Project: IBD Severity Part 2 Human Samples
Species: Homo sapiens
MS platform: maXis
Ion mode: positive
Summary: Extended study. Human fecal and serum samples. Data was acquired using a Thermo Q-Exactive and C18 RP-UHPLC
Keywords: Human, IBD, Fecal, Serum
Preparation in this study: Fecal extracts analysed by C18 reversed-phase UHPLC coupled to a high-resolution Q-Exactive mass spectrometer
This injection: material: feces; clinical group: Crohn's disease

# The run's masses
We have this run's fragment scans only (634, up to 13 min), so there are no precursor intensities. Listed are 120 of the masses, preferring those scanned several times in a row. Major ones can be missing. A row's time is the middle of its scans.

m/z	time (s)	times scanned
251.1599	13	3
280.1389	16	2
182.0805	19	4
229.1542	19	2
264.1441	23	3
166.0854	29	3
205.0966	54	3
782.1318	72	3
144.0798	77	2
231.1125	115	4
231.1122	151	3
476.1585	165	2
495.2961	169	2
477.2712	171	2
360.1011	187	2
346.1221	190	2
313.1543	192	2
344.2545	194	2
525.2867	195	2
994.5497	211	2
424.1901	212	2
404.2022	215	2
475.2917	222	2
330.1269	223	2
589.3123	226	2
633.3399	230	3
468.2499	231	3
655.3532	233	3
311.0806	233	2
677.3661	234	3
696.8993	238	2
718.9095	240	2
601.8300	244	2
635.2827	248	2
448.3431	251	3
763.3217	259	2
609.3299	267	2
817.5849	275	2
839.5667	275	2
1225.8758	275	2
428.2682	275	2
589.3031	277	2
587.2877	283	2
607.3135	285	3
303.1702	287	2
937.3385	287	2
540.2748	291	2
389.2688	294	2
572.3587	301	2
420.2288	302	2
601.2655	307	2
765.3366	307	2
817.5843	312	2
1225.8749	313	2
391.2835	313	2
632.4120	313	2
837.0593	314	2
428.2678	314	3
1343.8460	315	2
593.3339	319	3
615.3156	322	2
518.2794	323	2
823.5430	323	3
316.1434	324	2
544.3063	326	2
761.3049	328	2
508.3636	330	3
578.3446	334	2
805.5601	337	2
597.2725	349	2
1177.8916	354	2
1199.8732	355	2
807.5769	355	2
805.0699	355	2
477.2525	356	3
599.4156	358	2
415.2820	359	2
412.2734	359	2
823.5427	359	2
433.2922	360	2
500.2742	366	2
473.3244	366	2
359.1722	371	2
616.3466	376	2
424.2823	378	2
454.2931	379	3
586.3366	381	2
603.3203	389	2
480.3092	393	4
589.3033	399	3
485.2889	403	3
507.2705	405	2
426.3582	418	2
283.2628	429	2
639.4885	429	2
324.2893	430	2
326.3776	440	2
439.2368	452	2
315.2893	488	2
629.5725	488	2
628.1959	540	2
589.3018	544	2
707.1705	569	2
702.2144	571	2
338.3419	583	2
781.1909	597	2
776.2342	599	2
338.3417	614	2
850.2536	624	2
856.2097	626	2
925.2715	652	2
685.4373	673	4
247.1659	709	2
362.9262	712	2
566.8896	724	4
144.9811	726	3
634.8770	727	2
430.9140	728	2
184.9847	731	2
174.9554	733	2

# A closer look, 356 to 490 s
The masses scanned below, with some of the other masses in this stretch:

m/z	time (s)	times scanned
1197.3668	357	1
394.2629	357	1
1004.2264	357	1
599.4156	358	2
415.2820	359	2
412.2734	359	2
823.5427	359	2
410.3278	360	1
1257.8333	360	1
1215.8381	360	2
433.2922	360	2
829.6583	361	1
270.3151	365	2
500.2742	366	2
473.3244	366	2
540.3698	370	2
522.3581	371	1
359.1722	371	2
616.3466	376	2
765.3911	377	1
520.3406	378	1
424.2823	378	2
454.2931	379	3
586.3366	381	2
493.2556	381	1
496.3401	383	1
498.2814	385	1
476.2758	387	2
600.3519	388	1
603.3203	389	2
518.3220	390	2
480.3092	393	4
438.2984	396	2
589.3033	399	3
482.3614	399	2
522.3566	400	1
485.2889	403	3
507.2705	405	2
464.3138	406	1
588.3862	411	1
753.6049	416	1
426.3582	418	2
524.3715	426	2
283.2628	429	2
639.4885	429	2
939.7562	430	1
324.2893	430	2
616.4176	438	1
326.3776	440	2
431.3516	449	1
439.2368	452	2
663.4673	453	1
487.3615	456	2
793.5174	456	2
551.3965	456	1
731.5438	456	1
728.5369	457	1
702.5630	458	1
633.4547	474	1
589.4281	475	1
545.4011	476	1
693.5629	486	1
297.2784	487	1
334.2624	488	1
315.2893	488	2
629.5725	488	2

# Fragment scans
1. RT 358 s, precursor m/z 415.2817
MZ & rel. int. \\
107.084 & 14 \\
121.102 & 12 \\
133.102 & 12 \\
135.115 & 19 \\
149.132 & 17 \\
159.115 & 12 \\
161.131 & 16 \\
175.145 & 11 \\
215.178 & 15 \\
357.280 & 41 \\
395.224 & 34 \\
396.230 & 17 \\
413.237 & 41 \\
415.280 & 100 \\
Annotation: Peaks explained: 215.178 C16H23+, 161.131 C12H17+, 159.115 C12H15+, 149.132 C11H17+, 135.115 C10H15+, 107.084 C8H11+. The ion is C24H40NaO4+. Likely class: Steroids and steroid derivatives.

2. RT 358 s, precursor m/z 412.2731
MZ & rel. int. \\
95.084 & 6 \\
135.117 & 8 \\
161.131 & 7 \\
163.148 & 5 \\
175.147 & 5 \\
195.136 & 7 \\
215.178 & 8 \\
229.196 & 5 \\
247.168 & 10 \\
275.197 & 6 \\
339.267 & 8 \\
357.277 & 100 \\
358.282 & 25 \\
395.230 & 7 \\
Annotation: By mass alone: 163.148 C12H19+, 161.131 C12H17+, 95.084 C7H11+.

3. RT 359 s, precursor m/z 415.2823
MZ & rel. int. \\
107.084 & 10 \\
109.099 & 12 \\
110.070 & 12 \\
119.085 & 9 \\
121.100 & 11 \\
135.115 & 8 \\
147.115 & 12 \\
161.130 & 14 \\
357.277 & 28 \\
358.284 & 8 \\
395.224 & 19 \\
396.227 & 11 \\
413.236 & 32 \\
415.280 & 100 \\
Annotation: Assigned product ions: 357.277 C24H37O2+, 161.130 C12H17+, 147.115 C11H15+. The ion is C24H40NaO4+.

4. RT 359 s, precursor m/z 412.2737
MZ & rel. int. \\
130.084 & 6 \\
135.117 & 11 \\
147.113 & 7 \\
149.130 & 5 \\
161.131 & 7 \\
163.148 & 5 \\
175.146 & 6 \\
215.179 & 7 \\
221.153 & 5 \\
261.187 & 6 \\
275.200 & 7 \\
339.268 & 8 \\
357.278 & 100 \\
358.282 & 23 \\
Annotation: By mass alone: 161.131 C12H17+, 135.117 C10H15+.

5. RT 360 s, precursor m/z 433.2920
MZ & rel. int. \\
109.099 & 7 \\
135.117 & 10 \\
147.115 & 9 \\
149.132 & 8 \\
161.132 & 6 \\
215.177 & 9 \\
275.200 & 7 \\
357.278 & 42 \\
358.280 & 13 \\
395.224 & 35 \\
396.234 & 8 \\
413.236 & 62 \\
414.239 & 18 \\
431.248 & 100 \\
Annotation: The ion is C24H42NaO5+. This ion alone may not settle the call. Much of the strong signal is not assigned to this ion.

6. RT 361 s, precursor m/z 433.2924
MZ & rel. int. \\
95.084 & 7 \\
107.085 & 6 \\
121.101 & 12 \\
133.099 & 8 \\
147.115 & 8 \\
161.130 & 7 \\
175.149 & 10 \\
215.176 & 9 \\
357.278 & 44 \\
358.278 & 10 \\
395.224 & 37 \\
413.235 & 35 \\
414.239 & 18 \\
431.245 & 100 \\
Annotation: The ion is C24H42NaO5+. This ion alone may not settle the call. Much of the strong signal is not assigned to this ion.

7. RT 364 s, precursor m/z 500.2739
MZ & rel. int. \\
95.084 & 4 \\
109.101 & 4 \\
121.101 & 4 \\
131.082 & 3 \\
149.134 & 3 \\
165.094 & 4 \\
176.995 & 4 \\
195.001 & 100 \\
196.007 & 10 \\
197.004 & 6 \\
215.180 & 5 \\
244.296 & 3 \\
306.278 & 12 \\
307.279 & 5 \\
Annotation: Assigned product ions: 306.278 C20H36NO+, 195.001 C3H9NaO6P+, 121.101 C9H13+. Tentatively GP-NAE 18:2, CCCCCC=CCC=CCCCCCCCC(=O)NCCOP(=O)(O)OCC(O)CO or a related isomer (C23H44NO7P, [M+Na]+).

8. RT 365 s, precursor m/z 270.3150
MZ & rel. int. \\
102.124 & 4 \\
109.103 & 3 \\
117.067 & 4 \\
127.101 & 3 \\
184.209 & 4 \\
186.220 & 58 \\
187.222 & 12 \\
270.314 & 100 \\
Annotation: The ion is C18H40N+. Likely class: Organonitrogen compounds. This scan alone may not settle the call.

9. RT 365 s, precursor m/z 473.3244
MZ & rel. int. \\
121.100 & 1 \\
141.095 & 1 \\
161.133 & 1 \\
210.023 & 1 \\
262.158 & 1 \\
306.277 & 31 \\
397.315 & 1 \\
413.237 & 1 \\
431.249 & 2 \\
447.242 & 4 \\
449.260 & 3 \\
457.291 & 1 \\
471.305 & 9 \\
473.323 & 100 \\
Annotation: Best ion formula, uncertain: C27H46NaO5+. This scan alone may not settle the call.

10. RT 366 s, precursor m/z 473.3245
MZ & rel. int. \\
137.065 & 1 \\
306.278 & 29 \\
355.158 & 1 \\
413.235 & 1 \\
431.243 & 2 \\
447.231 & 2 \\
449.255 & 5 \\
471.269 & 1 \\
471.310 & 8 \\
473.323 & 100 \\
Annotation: Best ion formula, uncertain: C27H46NaO5+. This scan alone may not settle the call.

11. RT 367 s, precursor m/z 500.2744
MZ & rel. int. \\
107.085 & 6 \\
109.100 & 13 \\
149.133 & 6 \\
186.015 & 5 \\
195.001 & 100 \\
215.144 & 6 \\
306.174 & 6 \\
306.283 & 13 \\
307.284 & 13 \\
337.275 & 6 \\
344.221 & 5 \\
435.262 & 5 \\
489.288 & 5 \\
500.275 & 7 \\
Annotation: Tentatively GP-NAE 18:2, CCCCCC=CCC=CCCCCCCCC(=O)NCCOP(=O)(O)OCC(O)CO or a related isomer (C23H44NO7P, [M+Na]+). This scan alone may not settle the call.

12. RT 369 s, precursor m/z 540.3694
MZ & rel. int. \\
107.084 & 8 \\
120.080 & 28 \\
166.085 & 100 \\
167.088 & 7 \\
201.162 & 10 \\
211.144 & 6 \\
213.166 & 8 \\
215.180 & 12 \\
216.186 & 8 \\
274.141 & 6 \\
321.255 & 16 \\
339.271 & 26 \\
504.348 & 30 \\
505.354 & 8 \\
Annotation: Assigned product ions: 166.085 C9H12NO2+, 120.080 C8H10N+. Likely Phe-DCA, CC(CCC(=O)NC(Cc1ccccc1)C(=O)O)C1CCC2C3CCC4CC(O)CCC4(C)C3CC(O)C12C (C33H49NO5, [M+H]+). Likely class: Steroids and steroid derivatives.
Candidates for C33H49NO5 [M+H]+, with the chance of each: Phe-DCA, CC(CCC(=O)NC(Cc1ccccc1)C(=O)O)C1CCC2C3CCC4CC(O)CCC4(C)C3CC(O)C12C: 70%; Phenylalanine conjugated chenodeoxycholic acid, CC(CCC(=O)NC(Cc1ccccc1)C(=O)O)C1CCC2C3C(O)CC4CC(O)CCC4(C)C3CCC12C: 4%; not listed: 26%

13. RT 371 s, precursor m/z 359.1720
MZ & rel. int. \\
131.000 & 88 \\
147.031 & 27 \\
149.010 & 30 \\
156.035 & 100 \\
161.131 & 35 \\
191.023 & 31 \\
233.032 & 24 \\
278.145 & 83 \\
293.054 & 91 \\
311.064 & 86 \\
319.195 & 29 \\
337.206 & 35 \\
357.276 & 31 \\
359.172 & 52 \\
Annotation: By mass alone: 161.131 C12H17+.

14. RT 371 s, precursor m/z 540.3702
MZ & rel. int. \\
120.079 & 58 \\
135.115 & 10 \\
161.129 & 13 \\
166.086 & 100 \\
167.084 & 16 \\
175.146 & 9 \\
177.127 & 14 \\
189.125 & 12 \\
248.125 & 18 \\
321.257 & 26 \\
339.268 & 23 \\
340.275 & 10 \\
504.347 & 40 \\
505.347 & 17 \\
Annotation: [M+H]+ of C33H49NO5; best candidate, uncertain: Phe-DCA, CC(CCC(=O)NC(Cc1ccccc1)C(=O)O)C1CCC2C3CCC4CC(O)CCC4(C)C3CC(O)C12C. Likely class: Steroids and steroid derivatives. This scan alone may not settle the call.
Candidates for C33H49NO5 [M+H]+, with the chance of each: Phe-DCA, CC(CCC(=O)NC(Cc1ccccc1)C(=O)O)C1CCC2C3CCC4CC(O)CCC4(C)C3CC(O)C12C: 68%; Phenylalanine conjugated chenodeoxycholic acid, CC(CCC(=O)NC(Cc1ccccc1)C(=O)O)C1CCC2C3C(O)CC4CC(O)CCC4(C)C3CCC12C: 4%; not listed: 28%

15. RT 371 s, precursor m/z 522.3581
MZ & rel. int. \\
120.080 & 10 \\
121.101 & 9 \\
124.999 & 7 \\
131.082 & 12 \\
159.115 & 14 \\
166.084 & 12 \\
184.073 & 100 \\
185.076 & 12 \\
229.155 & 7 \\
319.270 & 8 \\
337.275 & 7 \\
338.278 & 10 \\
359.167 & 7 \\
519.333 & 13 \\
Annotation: Fragments: 338.278 C17H41NO3P+, 166.084 C9H12NO2+, 159.115 C12H15+, 124.999 C2H6O4P+, 121.101 C9H13+, 120.080 C8H10N+. Best ion formula, uncertain: C26H53NO7P+. Likely class: Glycerophospholipids.

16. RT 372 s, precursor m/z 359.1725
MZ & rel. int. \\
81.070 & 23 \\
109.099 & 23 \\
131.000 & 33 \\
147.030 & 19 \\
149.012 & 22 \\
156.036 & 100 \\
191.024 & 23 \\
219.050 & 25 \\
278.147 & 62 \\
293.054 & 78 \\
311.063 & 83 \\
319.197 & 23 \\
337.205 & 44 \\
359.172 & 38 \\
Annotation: By mass alone: 81.070 C6H9+.

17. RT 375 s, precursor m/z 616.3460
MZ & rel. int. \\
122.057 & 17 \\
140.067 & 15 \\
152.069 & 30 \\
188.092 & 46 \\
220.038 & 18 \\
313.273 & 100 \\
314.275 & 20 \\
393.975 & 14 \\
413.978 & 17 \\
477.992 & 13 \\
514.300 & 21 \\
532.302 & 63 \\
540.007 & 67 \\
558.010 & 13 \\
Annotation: Peaks explained: 532.302 C26H47NO8P+, 514.300 C26H44NO9+, 152.069 C8H10NO2+. Ion C27H55NO12P+, likely [M+H]+ of C27H54NO12P; structure open.
Candidates for C27H54NO12P [M+H]+, with the chance of each: CCCCCCCCCCCCCCCC(=O)OCC(O)COP(=O)(O)OCCNCC1(O)OCC(O)C(O)C1O: 41%; CCCCCCCCCCCCCCCC(=O)OC(CO)COP(=O)(O)OCCNCC1(O)OCC(O)C(O)C1O: 13%; not listed: 46%

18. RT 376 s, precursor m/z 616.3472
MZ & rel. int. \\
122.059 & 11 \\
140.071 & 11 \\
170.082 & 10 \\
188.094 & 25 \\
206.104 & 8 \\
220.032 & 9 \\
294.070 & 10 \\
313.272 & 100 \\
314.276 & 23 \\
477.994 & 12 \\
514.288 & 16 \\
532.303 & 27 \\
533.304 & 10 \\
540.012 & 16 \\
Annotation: Fragment formulas: 514.288 C26H45NO7P+, 313.272 C19H37O3+, 294.070 C10H17NO7P+, 122.059 C7H8NO+. Ion C27H55NO12P+, likely [M+H]+ of C27H54NO12P; structure open. Likely class: Glycerophospholipids.
Candidates for C27H54NO12P [M+H]+, with the chance of each: CCCCCCCCCCCCCCCC(=O)OCC(O)COP(=O)(O)OCCNCC1(O)OCC(O)C(O)C1O: 41%; CCCCCCCCCCCCCCCC(=O)OC(CO)COP(=O)(O)OCCNCC1(O)OCC(O)C(O)C1O: 13%; not listed: 46%

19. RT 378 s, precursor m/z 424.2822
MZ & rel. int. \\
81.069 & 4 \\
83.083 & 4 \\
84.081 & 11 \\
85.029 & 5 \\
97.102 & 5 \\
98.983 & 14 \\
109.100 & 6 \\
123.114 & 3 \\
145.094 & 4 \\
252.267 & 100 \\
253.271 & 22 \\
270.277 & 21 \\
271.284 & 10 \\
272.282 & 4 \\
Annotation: Assigned ions: 270.277 C17H36NO+, 252.267 C17H34N+, 98.983 H4O4P+. Probably LPE O-15:1, C20H42NO6P, as [M+H]+.

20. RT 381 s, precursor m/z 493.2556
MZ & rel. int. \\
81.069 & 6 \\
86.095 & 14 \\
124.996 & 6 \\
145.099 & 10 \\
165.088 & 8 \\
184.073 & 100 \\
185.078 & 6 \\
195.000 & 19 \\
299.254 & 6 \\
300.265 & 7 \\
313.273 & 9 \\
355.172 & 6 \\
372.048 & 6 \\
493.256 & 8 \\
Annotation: By mass alone: 86.095 C5H12N+, 81.069 C6H9+.

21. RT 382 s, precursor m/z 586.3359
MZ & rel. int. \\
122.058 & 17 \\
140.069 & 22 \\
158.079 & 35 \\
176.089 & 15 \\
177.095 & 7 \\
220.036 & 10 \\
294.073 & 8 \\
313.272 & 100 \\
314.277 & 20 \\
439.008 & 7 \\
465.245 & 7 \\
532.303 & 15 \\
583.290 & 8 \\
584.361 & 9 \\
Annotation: Assigned ions: 313.272 C19H37O3+, 158.079 C7H12NO3+, 140.069 C7H10NO2+, 122.058 C7H8NO+. Ion C26H53NO11P+, likely [M+H]+ of C26H52NO11P; structure open. Likely class: Glycerophospholipids.

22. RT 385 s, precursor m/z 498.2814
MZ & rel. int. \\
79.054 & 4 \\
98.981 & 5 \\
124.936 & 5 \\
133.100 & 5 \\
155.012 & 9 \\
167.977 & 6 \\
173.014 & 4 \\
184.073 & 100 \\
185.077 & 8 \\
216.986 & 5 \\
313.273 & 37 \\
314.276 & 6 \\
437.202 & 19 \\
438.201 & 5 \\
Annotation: Fragments: 313.273 C19H37O3+, 216.986 C7H6O6P+, 133.100 C10H13+, 79.054 C6H7+. A weak lead: LPS 16:0, C22H44NO9P, [M+H]+.

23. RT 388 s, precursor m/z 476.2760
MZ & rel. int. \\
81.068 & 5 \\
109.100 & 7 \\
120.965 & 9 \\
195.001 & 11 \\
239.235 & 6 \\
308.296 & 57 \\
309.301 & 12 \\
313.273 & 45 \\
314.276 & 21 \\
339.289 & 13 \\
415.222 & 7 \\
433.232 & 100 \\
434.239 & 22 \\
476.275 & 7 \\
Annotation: Assigned product ions: 433.232 C19H39NaO7P+, 415.222 C19H37NaO6P+, 313.273 C19H37O3+, 239.235 C16H31O+, 195.001 C3H9NaO6P+, 109.100 C8H13+. Probably LPE 16:0, C21H44NO7P, as [M+Na]+.

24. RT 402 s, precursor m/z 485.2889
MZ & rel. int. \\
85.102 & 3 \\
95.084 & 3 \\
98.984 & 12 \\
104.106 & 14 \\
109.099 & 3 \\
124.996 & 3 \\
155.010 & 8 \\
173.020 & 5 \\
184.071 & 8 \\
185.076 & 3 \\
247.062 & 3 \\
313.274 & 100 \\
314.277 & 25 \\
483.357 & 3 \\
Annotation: Assigned ions: 313.274 C19H37O3+, 155.010 C3H8O5P+, 98.984 H4O4P+. Probably LPG 16:0, C22H45O9P, as [M+H]+.

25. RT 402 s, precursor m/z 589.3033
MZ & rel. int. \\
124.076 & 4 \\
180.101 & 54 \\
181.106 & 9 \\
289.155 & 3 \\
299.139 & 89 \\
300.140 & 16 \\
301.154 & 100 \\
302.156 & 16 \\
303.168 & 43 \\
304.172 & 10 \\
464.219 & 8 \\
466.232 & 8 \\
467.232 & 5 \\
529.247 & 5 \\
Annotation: Assigned ions: 467.232 C30H31N2O3+, 464.219 C31H30NO3+, 303.168 C17H23N2O3+, 180.101 C10H14NO2+. Ion C33H41N4O6+, likely [M+H]+ of C33H40N4O6; structure open. Likely class: Tetrapyrroles and derivatives.

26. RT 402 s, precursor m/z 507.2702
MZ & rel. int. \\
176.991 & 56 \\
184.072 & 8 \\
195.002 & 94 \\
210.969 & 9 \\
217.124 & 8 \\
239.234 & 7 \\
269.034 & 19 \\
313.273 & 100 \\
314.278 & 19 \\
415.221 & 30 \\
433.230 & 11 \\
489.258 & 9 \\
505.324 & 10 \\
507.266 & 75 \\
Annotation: Elutes with scan 24, and together they fit one molecule, C22H45O9P, as [M+H]+ there and [M+Na]+ here. Assigned ions: 489.258 C22H43NaO8P+, 313.273 C19H37O3+, 195.002 C3H9NaO6P+, 176.991 C3H7NaO5P+. Probably LPG 16:0, C22H45O9P, as [M+Na]+.

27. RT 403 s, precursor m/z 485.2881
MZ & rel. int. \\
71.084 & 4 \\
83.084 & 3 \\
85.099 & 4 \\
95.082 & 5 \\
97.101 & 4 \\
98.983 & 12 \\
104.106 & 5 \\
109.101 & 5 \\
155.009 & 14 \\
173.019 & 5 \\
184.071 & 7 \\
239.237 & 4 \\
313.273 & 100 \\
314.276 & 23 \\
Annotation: Assigned product ions: 313.273 C19H37O3+, 155.009 C3H8O5P+. Level 3: C22H45O9P | [M+H]+ | LPG 16:0 or isomer.

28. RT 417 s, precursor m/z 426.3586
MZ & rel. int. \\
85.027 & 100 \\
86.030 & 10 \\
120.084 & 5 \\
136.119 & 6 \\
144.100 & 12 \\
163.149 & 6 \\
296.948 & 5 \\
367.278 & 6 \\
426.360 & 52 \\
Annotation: Assigned product ions: 367.278 C22H39O4+, 144.100 C7H14NO2+, 85.027 C4H5O2+. Fragments are those of a acylcarnitine. Mass fits CAR 18:1, C25H47NO4, as [M+H]+.

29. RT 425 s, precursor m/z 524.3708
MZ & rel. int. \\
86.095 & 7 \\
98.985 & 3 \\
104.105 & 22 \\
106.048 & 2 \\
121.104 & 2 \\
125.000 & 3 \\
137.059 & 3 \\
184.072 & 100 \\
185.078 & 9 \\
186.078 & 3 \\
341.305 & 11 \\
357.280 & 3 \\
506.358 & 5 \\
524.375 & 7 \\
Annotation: Assigned ions: 506.358 C26H53NO6P+, 184.072 C5H15NO4P+, 104.105 C5H14NO+, 86.095 C5H12N+. Fragments are those of a lysophosphatidylcholine. Mass fits LPC 18:0, C26H54NO7P, as [M+H]+.

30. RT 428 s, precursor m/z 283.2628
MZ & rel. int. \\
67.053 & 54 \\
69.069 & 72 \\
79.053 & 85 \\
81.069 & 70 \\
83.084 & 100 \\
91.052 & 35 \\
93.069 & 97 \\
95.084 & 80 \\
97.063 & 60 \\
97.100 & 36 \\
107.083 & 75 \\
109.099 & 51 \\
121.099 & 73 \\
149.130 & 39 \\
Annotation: Fragments: 95.084 C7H11+, 93.069 C7H9+, 83.084 C6H11+, 79.053 C6H7+. The ion is C18H35O2+.

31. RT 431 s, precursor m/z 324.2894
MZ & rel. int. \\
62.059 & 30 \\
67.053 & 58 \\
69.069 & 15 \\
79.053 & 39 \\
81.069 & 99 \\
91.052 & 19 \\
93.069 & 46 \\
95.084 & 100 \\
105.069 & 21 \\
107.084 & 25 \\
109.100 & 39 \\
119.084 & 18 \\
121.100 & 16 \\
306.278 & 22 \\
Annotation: Fragment formulas: 95.084 C7H11+, 81.069 C6H9+. Ion C20H38NO2+, likely [M+H]+ of C20H37NO2; structure open.

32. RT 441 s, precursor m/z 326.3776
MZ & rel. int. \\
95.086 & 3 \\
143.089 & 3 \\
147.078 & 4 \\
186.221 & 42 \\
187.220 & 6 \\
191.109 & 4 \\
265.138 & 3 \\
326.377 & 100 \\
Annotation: The ion is C22H48N+. This scan alone may not settle the call.

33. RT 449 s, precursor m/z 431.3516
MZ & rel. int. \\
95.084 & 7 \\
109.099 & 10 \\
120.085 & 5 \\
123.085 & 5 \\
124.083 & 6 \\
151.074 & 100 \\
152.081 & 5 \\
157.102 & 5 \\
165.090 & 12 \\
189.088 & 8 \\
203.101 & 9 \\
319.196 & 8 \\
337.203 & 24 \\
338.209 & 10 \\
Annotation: Peaks explained: 165.090 C10H13O2+, 151.074 C9H11O2+, 109.099 C8H13+. Best ion formula, uncertain: C28H47O3+.

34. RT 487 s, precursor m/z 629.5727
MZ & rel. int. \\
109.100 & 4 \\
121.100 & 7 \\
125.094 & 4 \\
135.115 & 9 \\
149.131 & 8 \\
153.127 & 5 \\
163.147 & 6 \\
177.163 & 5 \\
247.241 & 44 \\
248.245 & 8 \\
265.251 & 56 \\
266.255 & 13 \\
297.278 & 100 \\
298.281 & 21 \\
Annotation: Assigned product ions: 297.278 C19H37O2+, 265.251 C18H33O+. The ion is C38H77O6+. Likely class: Fatty Acyls.

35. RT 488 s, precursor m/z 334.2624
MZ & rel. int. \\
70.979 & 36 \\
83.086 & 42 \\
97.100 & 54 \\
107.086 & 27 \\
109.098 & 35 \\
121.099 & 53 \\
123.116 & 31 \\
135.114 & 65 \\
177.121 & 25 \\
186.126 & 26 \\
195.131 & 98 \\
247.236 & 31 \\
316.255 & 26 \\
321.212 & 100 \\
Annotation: By mass alone: 123.116 C9H15+, 107.086 C8H11+, 97.100 C7H13+, 83.086 C6H11+.

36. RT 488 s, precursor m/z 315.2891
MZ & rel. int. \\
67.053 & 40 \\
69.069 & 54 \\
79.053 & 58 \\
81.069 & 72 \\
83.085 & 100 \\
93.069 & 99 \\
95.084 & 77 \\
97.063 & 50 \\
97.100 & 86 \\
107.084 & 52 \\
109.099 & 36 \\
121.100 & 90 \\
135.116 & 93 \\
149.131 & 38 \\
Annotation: Assigned ions: 93.069 C7H9+, 83.085 C6H11+. Ion C19H39O3+, likely [M+H]+ of C19H38O3; structure open.

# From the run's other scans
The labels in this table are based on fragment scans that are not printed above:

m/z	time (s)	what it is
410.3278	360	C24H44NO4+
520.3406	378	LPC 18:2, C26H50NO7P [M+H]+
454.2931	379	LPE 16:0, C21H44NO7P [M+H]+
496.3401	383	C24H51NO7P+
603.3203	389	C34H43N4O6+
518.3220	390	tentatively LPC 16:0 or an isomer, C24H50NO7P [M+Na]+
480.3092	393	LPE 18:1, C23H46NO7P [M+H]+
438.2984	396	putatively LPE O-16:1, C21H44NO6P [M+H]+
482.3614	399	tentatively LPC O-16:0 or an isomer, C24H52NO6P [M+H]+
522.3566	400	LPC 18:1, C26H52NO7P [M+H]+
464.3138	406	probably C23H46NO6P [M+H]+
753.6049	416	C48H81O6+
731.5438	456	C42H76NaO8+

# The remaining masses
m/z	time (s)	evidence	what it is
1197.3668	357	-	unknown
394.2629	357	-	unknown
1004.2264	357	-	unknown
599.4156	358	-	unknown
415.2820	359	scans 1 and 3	C24H40NaO4+
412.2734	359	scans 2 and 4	unknown
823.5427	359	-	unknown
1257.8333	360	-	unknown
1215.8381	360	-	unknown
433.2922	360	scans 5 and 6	probably C24H42NaO5+ (the spectrum may be mixed)
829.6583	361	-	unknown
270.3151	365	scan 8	probably C18H40N+
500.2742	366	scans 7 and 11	tentatively GP-NAE 18:2 or an isomer, C23H44NO7P [M+Na]+
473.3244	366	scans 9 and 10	tentatively C27H46NaO5+
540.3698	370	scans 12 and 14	likely Phe-DCA, C33H49NO5 [M+H]+
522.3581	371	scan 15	tentatively C26H53NO7P+
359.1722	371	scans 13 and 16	unknown
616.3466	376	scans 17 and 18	probably C27H54NO12P [M+H]+
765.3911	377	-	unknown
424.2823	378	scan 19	likely LPE O-15:1, C20H42NO6P [M+H]+
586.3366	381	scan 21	probably C26H52NO11P [M+H]+
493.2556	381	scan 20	unknown
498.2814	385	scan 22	tentatively LPS 16:0, C22H44NO9P [M+H]+
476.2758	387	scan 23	likely LPE 16:0, C21H44NO7P [M+Na]+
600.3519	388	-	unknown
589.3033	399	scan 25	probably C33H40N4O6 [M+H]+
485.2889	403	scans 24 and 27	likely LPG 16:0, C22H45O9P [M+H]+
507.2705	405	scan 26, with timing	probably [M+Na]+ of the molecule that gives 485.2889 (likely LPG 16:0)
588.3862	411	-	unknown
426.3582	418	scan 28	CAR 18:1, C25H47NO4 [M+H]+
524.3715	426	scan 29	LPC 18:0, C26H54NO7P [M+H]+
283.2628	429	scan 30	C18H35O2+
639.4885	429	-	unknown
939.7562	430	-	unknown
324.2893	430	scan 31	probably C20H37NO2 [M+H]+
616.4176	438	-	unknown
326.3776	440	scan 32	probably C22H48N+
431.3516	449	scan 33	tentatively C28H47O3+
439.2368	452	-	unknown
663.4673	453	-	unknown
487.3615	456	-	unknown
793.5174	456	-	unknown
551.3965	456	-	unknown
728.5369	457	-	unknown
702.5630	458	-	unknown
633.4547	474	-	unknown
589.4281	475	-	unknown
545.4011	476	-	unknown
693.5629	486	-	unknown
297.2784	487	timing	probably [M+H-H2O]+ of the molecule that gives 315.2893 (C19H38O3)
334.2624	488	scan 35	unknown
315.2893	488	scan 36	probably C19H38O3 [M+H]+
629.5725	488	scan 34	C38H77O6+

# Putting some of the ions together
- At 403 s, 2 masses probably come from one molecule, likely LPG 16:0 (C22H45O9P): 485.2889 [M+H]+ and 507.2705 [M+Na]+.
- At 488 s, 2 masses probably come from one molecule, C19H38O3: 315.2893 [M+H]+ and 297.2784 [M+H-H2O]+.